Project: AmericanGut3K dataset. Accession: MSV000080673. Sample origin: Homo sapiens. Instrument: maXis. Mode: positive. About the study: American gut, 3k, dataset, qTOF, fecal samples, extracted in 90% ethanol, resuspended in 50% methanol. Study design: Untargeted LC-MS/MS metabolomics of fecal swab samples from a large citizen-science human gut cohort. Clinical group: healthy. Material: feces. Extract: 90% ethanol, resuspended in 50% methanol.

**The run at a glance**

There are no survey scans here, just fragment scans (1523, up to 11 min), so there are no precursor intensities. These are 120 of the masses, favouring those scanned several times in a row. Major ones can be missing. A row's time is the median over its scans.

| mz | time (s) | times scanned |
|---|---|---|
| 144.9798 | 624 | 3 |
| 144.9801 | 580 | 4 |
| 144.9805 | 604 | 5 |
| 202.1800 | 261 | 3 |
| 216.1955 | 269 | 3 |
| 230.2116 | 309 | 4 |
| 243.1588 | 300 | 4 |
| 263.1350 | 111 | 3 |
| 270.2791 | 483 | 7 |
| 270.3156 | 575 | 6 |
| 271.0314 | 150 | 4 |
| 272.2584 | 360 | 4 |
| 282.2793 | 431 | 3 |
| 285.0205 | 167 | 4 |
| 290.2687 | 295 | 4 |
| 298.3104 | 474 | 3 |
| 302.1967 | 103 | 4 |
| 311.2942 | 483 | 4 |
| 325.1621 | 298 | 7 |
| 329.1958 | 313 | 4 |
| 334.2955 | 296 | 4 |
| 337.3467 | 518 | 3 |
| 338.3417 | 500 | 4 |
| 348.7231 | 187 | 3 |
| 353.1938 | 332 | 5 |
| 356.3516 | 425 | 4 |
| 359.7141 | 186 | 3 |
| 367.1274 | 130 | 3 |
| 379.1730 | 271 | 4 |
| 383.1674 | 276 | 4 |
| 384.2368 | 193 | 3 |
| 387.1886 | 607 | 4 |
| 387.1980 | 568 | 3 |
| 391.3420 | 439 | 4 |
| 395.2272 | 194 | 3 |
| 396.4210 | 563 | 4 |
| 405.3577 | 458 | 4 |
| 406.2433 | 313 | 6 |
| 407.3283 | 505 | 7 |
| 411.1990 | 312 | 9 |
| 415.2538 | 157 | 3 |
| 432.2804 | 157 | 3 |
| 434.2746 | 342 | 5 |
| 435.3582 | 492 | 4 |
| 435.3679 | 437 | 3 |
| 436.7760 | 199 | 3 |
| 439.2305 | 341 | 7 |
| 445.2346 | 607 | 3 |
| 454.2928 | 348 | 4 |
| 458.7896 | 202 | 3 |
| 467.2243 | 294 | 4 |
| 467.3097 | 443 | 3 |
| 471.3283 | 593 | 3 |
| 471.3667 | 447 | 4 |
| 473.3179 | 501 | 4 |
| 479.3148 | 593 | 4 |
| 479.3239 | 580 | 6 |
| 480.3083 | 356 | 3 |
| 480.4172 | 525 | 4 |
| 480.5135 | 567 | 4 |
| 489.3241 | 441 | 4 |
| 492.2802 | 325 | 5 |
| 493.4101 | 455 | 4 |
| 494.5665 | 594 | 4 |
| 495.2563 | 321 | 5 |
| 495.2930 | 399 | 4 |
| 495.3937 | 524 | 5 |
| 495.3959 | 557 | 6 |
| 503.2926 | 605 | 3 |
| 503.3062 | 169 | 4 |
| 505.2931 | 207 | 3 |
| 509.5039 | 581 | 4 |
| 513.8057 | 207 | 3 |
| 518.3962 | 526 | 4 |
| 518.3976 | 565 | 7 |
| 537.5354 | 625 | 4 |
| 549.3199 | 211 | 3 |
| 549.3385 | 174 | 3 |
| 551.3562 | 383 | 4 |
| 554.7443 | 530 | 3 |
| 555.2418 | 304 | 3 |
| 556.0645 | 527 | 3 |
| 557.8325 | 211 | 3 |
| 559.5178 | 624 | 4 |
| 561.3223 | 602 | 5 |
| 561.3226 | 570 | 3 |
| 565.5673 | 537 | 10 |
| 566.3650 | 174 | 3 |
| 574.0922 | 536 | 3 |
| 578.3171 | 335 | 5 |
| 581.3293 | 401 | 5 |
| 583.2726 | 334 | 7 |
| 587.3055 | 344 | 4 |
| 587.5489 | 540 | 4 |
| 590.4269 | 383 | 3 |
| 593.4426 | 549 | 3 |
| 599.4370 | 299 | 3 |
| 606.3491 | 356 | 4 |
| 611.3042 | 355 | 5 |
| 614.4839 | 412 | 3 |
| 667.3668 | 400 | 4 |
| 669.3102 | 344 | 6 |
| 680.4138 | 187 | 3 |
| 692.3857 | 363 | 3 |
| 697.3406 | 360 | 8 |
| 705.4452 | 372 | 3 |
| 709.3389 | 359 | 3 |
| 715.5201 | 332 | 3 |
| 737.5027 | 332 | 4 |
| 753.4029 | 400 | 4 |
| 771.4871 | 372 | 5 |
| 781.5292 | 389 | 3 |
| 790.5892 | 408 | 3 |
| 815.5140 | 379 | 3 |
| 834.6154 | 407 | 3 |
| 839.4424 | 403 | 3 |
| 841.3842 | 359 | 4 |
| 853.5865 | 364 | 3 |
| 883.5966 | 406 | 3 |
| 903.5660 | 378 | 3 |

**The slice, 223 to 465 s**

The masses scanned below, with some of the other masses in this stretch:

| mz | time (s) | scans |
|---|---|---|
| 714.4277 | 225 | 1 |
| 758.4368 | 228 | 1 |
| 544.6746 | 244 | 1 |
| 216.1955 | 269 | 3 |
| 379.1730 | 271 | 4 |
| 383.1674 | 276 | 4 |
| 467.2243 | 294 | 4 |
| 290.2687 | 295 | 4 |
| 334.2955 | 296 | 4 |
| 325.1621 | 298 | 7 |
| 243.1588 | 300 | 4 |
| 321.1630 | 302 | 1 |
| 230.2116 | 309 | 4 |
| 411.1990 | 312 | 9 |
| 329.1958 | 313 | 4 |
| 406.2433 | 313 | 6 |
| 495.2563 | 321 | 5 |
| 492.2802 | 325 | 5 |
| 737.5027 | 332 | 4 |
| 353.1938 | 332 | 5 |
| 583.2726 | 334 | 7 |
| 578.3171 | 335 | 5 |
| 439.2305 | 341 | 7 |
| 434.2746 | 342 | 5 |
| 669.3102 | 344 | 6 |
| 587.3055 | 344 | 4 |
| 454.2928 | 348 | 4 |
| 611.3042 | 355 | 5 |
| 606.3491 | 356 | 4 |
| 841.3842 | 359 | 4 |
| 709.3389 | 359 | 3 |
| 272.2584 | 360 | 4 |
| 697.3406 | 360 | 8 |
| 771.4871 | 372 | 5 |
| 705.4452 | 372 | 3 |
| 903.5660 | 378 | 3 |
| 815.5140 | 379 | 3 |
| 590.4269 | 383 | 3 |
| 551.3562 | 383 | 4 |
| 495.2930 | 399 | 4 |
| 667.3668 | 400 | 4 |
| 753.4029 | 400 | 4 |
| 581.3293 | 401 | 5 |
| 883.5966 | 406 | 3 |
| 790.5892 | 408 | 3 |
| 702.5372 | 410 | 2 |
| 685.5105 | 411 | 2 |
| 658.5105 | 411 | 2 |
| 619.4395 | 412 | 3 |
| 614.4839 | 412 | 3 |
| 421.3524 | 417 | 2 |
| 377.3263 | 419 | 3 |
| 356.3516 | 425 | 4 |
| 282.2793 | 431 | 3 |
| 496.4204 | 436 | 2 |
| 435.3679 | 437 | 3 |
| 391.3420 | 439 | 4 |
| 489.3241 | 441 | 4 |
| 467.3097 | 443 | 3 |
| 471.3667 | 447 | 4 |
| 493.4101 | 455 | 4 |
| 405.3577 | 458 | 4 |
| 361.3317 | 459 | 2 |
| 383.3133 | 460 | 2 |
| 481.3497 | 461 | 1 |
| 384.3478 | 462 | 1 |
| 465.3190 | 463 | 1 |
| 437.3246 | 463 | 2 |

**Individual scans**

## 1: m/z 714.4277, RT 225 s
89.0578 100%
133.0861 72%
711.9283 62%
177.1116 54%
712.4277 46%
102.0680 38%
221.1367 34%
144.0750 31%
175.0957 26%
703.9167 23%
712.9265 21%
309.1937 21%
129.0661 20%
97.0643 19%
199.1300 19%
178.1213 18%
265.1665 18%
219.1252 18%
Ion formula probably C33H64NO15+.

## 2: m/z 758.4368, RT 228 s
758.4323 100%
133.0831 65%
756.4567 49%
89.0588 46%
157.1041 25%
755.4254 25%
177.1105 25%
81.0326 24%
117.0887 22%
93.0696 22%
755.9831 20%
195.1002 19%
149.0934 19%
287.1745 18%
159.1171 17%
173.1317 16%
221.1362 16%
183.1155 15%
Small ions: 173.1317 C13H17+, 159.1171 C12H15+, 93.0696 C7H9+, 89.0588 C4H9O2+. Commonly read as 89.0588 (polyethylene glycol unit), though other structures fit.

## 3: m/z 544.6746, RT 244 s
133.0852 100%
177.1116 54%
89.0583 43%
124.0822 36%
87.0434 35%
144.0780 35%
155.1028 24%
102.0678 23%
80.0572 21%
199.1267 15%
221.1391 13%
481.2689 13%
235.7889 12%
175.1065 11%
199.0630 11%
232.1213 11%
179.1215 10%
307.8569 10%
Small ions: 87.0434 C4H7O2+.

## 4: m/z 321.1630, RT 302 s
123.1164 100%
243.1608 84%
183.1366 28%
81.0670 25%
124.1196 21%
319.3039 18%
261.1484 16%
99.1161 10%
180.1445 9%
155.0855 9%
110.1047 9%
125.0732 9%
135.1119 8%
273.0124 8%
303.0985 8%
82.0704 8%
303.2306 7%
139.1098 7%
Small ions: 155.0855 C12H11+, 135.1119 C5H15N2O2+, 123.1164 C9H15+, 99.1161 C7H15+. Tentative formulas, best first: C17H25N2O2S+, score 0.10.

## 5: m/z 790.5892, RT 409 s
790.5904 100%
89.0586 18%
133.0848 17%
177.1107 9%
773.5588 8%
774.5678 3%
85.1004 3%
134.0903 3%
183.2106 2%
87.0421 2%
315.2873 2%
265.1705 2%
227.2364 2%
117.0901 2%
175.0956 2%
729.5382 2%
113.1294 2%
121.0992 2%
Ion C39H84NO14+, likely [M+NH4]+ of C39H80O14; structure open. Class: Organooxygen compounds.
Peak assignments:
- 790.5904 = C39H84NO14+ (precursor)
- 773.5588 = C39H81O14+ (loss of NH3)
- 729.5382 = C37H77O13+ (loss of C2H7NO)
- 315.2873 = C19H39O3+
- 227.2364 = C15H31O+
- 183.2106 = C13H27+
- 175.0956 = C8H15O4+
- 133.0848 = C6H13O3+
- 117.0901 = C6H13O2+
- 89.0586 = C4H9O2+
- 85.1004 = C6H13+
Ranked candidates for C39H80O14 [M+NH4]+:
- CCCCCCCCCCCCCOCCOCCOCCOCCOCCOCCOCCOCCOCCOCCOCCOCCOCCO (0.37)
- CC(C)CCCCCCCCCCOCCOCCOCCOCCOCCOCCOCCOCCOCCOCCOCCOCCOCCO (0.06)
- not listed (0.57)

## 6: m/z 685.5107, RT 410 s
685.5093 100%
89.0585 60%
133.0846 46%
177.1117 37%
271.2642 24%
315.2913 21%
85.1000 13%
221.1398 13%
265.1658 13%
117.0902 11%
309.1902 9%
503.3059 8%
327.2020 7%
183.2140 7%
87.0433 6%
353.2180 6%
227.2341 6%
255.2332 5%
Ion C35H73O12+, likely [M+H]+ of C35H72O12; structure open. Class: Organooxygen compounds.
Peak assignments:
- 685.5093 = C35H73O12+ (precursor)
- 503.3059 = C22H47O12+ (loss of C13H26)
- 353.2180 = C16H33O8+
- 327.2020 = C14H31O8+
- 309.1902 = C14H29O7+
- 271.2642 = C17H35O2+
- 117.0902 = C6H13O2+
- 89.0585 = C4H9O2+
- 87.0433 = C4H7O2+
- 85.1000 = C6H13+
Ranked candidates for C35H72O12 [M+H]+:
- CCCCCCCCCCCCCOCCOCCOCCOCCOCCOCCOCCOCCOCCOCCOCCO (0.32)
- not listed (0.68)

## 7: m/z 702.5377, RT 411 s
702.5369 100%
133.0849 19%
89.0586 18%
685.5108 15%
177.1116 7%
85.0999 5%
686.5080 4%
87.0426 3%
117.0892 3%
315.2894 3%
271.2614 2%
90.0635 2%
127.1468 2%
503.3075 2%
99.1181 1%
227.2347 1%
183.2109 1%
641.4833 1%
Comes out with scan 6, and the two masses fit one molecule, C35H72O12, as [M+H]+ there and [M+NH4]+ here. [M+NH4]+ of C35H72O12; a weak lead is CCCCCCCCCCCCCOCCOCCOCCOCCOCCOCCOCCOCCOCCOCCOCCO or something close to it. Class: Organooxygen compounds.
Peak assignments:
- 702.5369 = C35H76NO12+ (precursor)
- 685.5108 = C35H73O12+ (loss of NH3)
- 641.4833 = C33H69O11+ (loss of C2H7NO)
- 503.3075 = C22H47O12+ (loss of C13H29N)
- 315.2894 = C19H39O3+
- 271.2614 = C17H35O2+
- 183.2109 = C13H27+
- 133.0849 = C6H13O3+
- 89.0586 = C4H9O2+
Ranked candidates for C35H72O12 [M+NH4]+:
- CCCCCCCCCCCCCOCCOCCOCCOCCOCCOCCOCCOCCOCCOCCOCCO (0.41)
- CC(C)CCCCCCCCCCOCCOCCOCCOCCOCCOCCOCCOCCOCCOCCOCCO (0.07)
- not listed (0.52)

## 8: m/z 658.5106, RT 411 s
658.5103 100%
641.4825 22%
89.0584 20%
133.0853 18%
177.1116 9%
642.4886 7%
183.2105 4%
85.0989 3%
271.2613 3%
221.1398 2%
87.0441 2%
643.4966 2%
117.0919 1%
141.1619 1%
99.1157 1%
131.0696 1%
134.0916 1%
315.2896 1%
[M+NH4]+ of C33H68O11; a weak lead is C13-Alcohol-10-ethoxylate, CCCCCCCCCCCCCOCCOCCOCCOCCOCCOCCOCCOCCOCCOCCO or something close to it. Class: Organooxygen compounds.
Peak assignments:
- 658.5103 = C33H72NO11+ (precursor)
- 641.4825 = C33H69O11+ (loss of NH3)
- 315.2896 = C19H39O3+
- 271.2613 = C17H35O2+
- 221.1398 = C13H19NO2+•
- 183.2105 = C13H27+
- 133.0853 = C6H13O3+
- 131.0696 = C6H11O3+
- 99.1157 = C7H15+
- 87.0441 = C4H7O2+
Ranked candidates for C33H68O11 [M+NH4]+:
- C13-Alcohol-10-ethoxylate, CCCCCCCCCCCCCOCCOCCOCCOCCOCCOCCOCCOCCOCCOCCO (0.40)
- CC(C)CCCCCCCCCCOCCOCCOCCOCCOCCOCCOCCOCCOCCOCCO (0.07)
- not listed (0.53)

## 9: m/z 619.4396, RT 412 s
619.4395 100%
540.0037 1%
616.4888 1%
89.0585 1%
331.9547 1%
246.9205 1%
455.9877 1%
Ion formula C31H64NaO10+; adduct and structure open. Another ion of the same compound would help confirm this.

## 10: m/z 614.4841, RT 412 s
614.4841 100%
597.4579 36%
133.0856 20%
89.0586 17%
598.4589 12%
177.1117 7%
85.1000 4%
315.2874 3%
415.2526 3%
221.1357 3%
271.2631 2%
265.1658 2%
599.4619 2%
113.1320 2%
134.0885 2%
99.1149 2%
[M+NH4]+ of C31H64O10; a weak lead is CCCCCCCCCCCCCOCCOCCOCCOCCOCCOCCOCCOCCOCCO or something close to it.
Peak assignments:
- 614.4841 = C31H68NO10+ (precursor)
- 597.4579 = C31H65O10+ (loss of NH3)
- 415.2526 = C18H39O10+ (loss of C13H29N)
- 315.2874 = C19H39O3+
- 271.2631 = C17H35O2+
- 133.0856 = C6H13O3+
- 113.1320 = C8H17+
- 89.0586 = C4H9O2+
- 85.1000 = C6H13+
Ranked candidates for C31H64O10 [M+NH4]+:
- CCCCCCCCCCCCCOCCOCCOCCOCCOCCOCCOCCOCCOCCO (0.37)
- CC(C)CCCCCCCCCCOCCOCCOCCOCCOCCOCCOCCOCCOCCO (0.06)
- CCCCCCCCCCC(C)COCCOCCOCCOCCOCCOCCOCCOCCOCCO (0.04)
- not listed (0.53)

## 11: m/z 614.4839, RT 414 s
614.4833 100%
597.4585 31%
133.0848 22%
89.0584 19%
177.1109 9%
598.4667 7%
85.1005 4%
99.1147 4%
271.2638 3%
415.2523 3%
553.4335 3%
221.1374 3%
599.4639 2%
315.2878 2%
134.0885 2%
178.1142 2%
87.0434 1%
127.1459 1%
[M+NH4]+ of C31H64O10; a weak lead is CCCCCCCCCCCCCOCCOCCOCCOCCOCCOCCOCCOCCOCCO or something close to it. Class: Organooxygen compounds.
Peak assignments:
- 614.4833 = C31H68NO10+ (precursor)
- 597.4585 = C31H65O10+ (loss of NH3)
- 553.4335 = C29H61O9+ (loss of C2H7NO)
- 415.2523 = C18H39O10+ (loss of C13H29N)
- 315.2878 = C19H39O3+
- 271.2638 = C17H35O2+
- 221.1374 = C10H21O5+
- 133.0848 = C6H13O3+
- 87.0434 = C4H7O2+
- 85.1005 = C6H13+
Ranked candidates for C31H64O10 [M+NH4]+:
- CCCCCCCCCCCCCOCCOCCOCCOCCOCCOCCOCCOCCOCCO (0.37)
- CC(C)CCCCCCCCCCOCCOCCOCCOCCOCCOCCOCCOCCOCCO (0.06)
- CCCCCCCCCCC(C)COCCOCCOCCOCCOCCOCCOCCOCCOCCO (0.04)
- not listed (0.53)

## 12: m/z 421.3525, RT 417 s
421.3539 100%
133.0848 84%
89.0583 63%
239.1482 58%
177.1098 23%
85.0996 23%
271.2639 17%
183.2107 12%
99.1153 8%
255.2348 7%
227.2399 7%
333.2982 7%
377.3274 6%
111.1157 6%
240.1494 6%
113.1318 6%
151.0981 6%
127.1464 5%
Ion C23H49O6+, likely [M+H]+ of C23H48O6; structure open. Class: Organooxygen compounds. This scan alone may not settle the call.
Peak assignments:
- 421.3539 = C23H49O6+ (precursor)
- 377.3274 = C21H45O5+ (loss of C2H4O)
- 333.2982 = C19H41O4+ (loss of C4H8O2)
- 271.2639 = C17H35O2+ (loss of C6H14O4)
- 239.1482 = C10H23O6+ (loss of C13H26)
- 183.2107 = C13H27+
- 113.1318 = C8H17+
- 111.1157 = C8H15+
Ranked candidates for C23H48O6 [M+H]+:
- 2-[2-[2-[2-(2-tridecoxyethoxy)ethoxy]ethoxy]ethoxy]ethanol, CCCCCCCCCCCCCOCCOCCOCCOCCOCCO (0.44)
- not listed (0.56)

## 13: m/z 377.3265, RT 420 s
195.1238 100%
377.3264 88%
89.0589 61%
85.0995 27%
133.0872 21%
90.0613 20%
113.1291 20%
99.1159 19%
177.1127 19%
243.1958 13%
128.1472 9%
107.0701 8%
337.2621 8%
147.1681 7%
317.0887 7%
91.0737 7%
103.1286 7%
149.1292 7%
Ion formula C21H45O5+; adduct and structure open. This scan alone may not settle the call.

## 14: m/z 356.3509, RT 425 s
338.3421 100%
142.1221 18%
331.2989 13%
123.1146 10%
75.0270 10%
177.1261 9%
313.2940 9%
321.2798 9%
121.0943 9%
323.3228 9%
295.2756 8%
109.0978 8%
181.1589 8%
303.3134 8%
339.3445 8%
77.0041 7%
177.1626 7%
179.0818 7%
Ion formula probably C22H46NO2+.
Peak assignments:
- 338.3421 = C22H44NO+ (loss of H2O)
- 181.1589 = C12H21O+
- 177.1626 = C13H21+
- 142.1221 = C8H16NO+

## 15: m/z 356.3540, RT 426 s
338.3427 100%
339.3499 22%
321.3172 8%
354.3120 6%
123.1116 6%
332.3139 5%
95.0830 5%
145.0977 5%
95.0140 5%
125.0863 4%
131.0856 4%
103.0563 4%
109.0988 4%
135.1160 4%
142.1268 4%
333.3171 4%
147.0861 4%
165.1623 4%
Ion formula probably C22H46NO2+.
Peak assignments:
- 338.3427 = C22H44NO+ (loss of H2O)
- 135.1160 = C10H15+

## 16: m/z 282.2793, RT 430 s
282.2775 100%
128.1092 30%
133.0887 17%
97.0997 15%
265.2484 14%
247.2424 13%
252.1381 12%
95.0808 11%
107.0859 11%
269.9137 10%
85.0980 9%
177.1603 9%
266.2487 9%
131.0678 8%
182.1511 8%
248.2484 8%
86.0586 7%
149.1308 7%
Ion formula C18H36NO+; adduct and structure open.

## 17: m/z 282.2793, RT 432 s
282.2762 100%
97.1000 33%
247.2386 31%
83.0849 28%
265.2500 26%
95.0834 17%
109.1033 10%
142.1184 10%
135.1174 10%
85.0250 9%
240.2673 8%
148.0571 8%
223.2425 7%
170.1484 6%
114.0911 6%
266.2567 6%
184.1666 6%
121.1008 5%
Losses from the precursor: C2H2O to 240.2673. Small ions: 97.1000 C7H13+, 83.0849 C6H11+.

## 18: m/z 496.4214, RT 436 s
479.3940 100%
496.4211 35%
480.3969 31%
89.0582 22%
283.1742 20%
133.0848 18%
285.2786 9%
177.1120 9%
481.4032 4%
[M+NH4]+ of C26H54O7; a weak lead is 3,6,9,12,15,18-Hexaoxadotriacontan-1-ol, CCCCCCCCCCCCCCOCCOCCOCCOCCOCCOCCO or something close to it. Class: Organooxygen compounds.
Peak assignments:
- 496.4211 = C26H58NO7+ (precursor)
- 479.3940 = C26H55O7+ (loss of NH3)
- 283.1742 = C12H27O7+

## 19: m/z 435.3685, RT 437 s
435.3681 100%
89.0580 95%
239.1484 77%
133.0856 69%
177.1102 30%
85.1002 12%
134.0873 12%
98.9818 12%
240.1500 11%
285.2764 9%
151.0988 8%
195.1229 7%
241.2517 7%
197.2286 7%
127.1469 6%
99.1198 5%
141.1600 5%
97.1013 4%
Ion formula C24H51O6+; adduct and structure open. This scan alone may not settle the call.

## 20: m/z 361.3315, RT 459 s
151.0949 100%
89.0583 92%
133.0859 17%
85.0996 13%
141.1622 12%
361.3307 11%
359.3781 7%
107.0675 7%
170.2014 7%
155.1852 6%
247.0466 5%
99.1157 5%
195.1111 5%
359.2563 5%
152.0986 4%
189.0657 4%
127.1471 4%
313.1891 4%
Ion formula C21H45O4+; adduct and structure open. This scan alone may not settle the call. Much of the strong signal is not assigned to this ion.

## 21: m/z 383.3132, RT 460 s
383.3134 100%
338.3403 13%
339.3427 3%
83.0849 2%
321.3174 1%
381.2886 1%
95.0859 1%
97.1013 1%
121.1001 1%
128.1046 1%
Ion formula C21H44NaO4+; adduct and structure open. Another ion of the same compound would help confirm this.

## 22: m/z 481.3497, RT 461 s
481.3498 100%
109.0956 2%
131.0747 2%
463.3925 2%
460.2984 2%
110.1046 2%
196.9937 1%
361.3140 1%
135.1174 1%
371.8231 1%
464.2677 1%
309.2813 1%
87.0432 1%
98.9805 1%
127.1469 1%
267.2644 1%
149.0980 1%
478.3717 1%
Ion formula probably C26H50NaO6+. Another ion of the same compound would help confirm this.

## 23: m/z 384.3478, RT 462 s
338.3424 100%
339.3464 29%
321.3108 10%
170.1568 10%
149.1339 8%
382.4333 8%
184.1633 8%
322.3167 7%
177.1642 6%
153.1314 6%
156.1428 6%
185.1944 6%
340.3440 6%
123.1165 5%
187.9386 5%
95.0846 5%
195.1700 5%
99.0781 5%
Ion C23H46NO3+, likely [M+H]+ of C23H45NO3; structure open.
Peak assignments:
- 338.3424 = C22H44NO+ (loss of CH2O2)
- 177.1642 = C13H21+
- 123.1165 = C9H15+
- 95.0846 = C7H11+

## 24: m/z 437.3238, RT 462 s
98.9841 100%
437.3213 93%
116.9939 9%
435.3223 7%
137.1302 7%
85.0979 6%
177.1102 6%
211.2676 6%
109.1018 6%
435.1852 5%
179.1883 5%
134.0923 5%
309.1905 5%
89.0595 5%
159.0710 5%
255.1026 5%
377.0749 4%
Ion formula probably C24H46NaO5+. Another ion of the same compound would help confirm this.
Peak assignments:
- 437.3213 = C24H46NaO5+ (precursor)
- 109.1018 = C8H13+

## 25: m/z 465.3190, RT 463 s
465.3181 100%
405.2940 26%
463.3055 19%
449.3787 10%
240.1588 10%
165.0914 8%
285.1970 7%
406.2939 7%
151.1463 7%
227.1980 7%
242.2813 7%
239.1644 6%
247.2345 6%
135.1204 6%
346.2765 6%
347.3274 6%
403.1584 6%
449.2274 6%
Ion formula probably C27H45O6+. This scan alone may not settle the call.

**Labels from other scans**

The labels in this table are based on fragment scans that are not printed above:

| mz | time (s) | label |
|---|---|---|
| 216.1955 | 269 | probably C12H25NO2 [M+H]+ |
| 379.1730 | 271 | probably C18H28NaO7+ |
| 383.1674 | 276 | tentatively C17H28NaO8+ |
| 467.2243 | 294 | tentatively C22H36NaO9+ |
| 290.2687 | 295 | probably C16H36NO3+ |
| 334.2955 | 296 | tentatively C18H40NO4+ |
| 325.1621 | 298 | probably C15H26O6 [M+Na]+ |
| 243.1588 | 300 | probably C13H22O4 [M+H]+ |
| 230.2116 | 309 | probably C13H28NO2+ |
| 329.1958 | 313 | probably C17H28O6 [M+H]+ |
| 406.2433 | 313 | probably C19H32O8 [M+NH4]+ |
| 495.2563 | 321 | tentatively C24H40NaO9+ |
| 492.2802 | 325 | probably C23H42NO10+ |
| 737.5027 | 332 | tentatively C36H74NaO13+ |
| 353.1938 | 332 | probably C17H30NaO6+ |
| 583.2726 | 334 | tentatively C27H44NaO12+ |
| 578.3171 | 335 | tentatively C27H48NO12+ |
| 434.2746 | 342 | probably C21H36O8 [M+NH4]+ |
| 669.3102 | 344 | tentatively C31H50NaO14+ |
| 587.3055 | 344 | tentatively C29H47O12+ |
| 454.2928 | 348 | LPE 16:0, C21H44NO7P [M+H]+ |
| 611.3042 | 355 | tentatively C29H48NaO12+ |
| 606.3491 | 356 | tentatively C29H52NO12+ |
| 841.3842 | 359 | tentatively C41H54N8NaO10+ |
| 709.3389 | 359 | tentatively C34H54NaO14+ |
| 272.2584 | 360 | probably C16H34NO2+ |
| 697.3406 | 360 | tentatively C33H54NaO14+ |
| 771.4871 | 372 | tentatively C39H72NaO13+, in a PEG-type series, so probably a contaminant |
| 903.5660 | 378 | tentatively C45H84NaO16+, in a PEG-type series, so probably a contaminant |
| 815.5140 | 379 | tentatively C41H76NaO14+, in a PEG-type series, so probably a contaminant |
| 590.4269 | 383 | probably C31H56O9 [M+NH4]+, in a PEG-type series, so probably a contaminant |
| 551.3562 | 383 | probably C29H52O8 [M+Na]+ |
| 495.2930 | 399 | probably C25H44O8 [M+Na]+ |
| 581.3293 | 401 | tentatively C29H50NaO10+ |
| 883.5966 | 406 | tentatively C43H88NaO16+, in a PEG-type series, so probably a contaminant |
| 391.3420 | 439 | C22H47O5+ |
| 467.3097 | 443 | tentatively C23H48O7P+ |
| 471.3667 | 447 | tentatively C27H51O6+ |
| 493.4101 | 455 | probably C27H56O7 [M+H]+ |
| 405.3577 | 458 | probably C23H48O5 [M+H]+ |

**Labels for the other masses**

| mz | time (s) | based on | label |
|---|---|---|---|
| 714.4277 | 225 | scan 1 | tentatively C33H64NO15+ |
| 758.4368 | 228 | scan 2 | unassigned |
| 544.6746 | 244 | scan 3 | unassigned |
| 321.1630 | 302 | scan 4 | unassigned |
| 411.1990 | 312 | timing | probably [M+Na]+ of the molecule that gives 406.2433 (C19H32O8) |
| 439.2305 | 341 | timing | probably [M+Na]+ of the molecule that gives 434.2746 (C21H36O8) |
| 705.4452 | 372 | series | likely an ethoxylated polymer, in a series 44.026 Da apart in neutral mass |
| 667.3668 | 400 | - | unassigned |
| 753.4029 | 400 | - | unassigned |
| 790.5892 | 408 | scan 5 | probably C39H80O14 [M+NH4]+, in a PEG-type series, so probably a contaminant |
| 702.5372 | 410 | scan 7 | tentatively CCCCCCCCCCCCCOCCOCCOCCOCCOCCOCCOCCOCCOCCOCCOCCO or an isomer, C35H72O12 [M+NH4]+, usually a lab contaminant |
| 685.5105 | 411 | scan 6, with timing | probably [M+H]+ of the molecule that gives 702.5372 (C35H72O12), usually a lab contaminant |
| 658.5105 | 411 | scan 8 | tentatively C13-Alcohol-10-ethoxylate or an isomer, C33H68O11 [M+NH4]+, usually a lab contaminant |
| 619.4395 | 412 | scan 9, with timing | probably [M+Na]+ of the molecule that gives 614.4839 (tentatively CCCCCCCCCCCCCOCCOCCOCCOCCOCCOCCOCCOCCOCCO or an isomer), usually a lab contaminant |
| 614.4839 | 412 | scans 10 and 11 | tentatively CCCCCCCCCCCCCOCCOCCOCCOCCOCCOCCOCCOCCOCCO or an isomer, C31H64O10 [M+NH4]+, usually a lab contaminant |
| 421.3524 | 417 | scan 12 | probably C23H48O6 [M+H]+, in a PEG-type series, so probably a contaminant |
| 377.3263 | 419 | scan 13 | probably C21H45O5+, in a PEG-type series, so probably a contaminant |
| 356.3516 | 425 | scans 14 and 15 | tentatively C22H46NO2+ |
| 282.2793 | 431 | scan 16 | probably C18H36NO+ |
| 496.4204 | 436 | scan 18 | tentatively 3,6,9,12,15,18-Hexaoxadotriacontan-1-ol or an isomer, C26H54O7 [M+NH4]+, usually a lab contaminant |
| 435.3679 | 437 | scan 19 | probably C24H51O6+ |
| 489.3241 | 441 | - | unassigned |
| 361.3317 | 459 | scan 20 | probably C21H45O4+ (the spectrum may be mixed) |
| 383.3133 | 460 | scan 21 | probably C21H44NaO4+ |
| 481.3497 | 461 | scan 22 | tentatively C26H50NaO6+ |
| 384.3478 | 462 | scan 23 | probably C23H45NO3 [M+H]+ |
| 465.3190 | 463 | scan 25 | tentatively C27H45O6+ |
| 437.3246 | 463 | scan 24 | tentatively C24H46NaO5+ |

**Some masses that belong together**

- At 313 s, 2 masses probably come from one molecule, C19H32O8: 406.2433 [M+NH4]+ and 411.1990 [M+Na]+.
- At 342 s, 2 masses probably come from one molecule, C21H36O8: 434.2746 [M+NH4]+ and 439.2305 [M+Na]+.
- At 410 s, 2 masses probably come from one molecule, tentatively CCCCCCCCCCCCCOCCOCCOCCOCCOCCOCCOCCOCCOCCOCCOCCO or an isomer (C35H72O12), usually a lab contaminant: 702.5372 [M+NH4]+ and 685.5105 [M+H]+.
- At 412 s, 2 masses probably come from one molecule, tentatively CCCCCCCCCCCCCOCCOCCOCCOCCOCCOCCOCCOCCOCCO or an isomer (C31H64O10), usually a lab contaminant: 614.4839 [M+NH4]+ and 619.4395 [M+Na]+.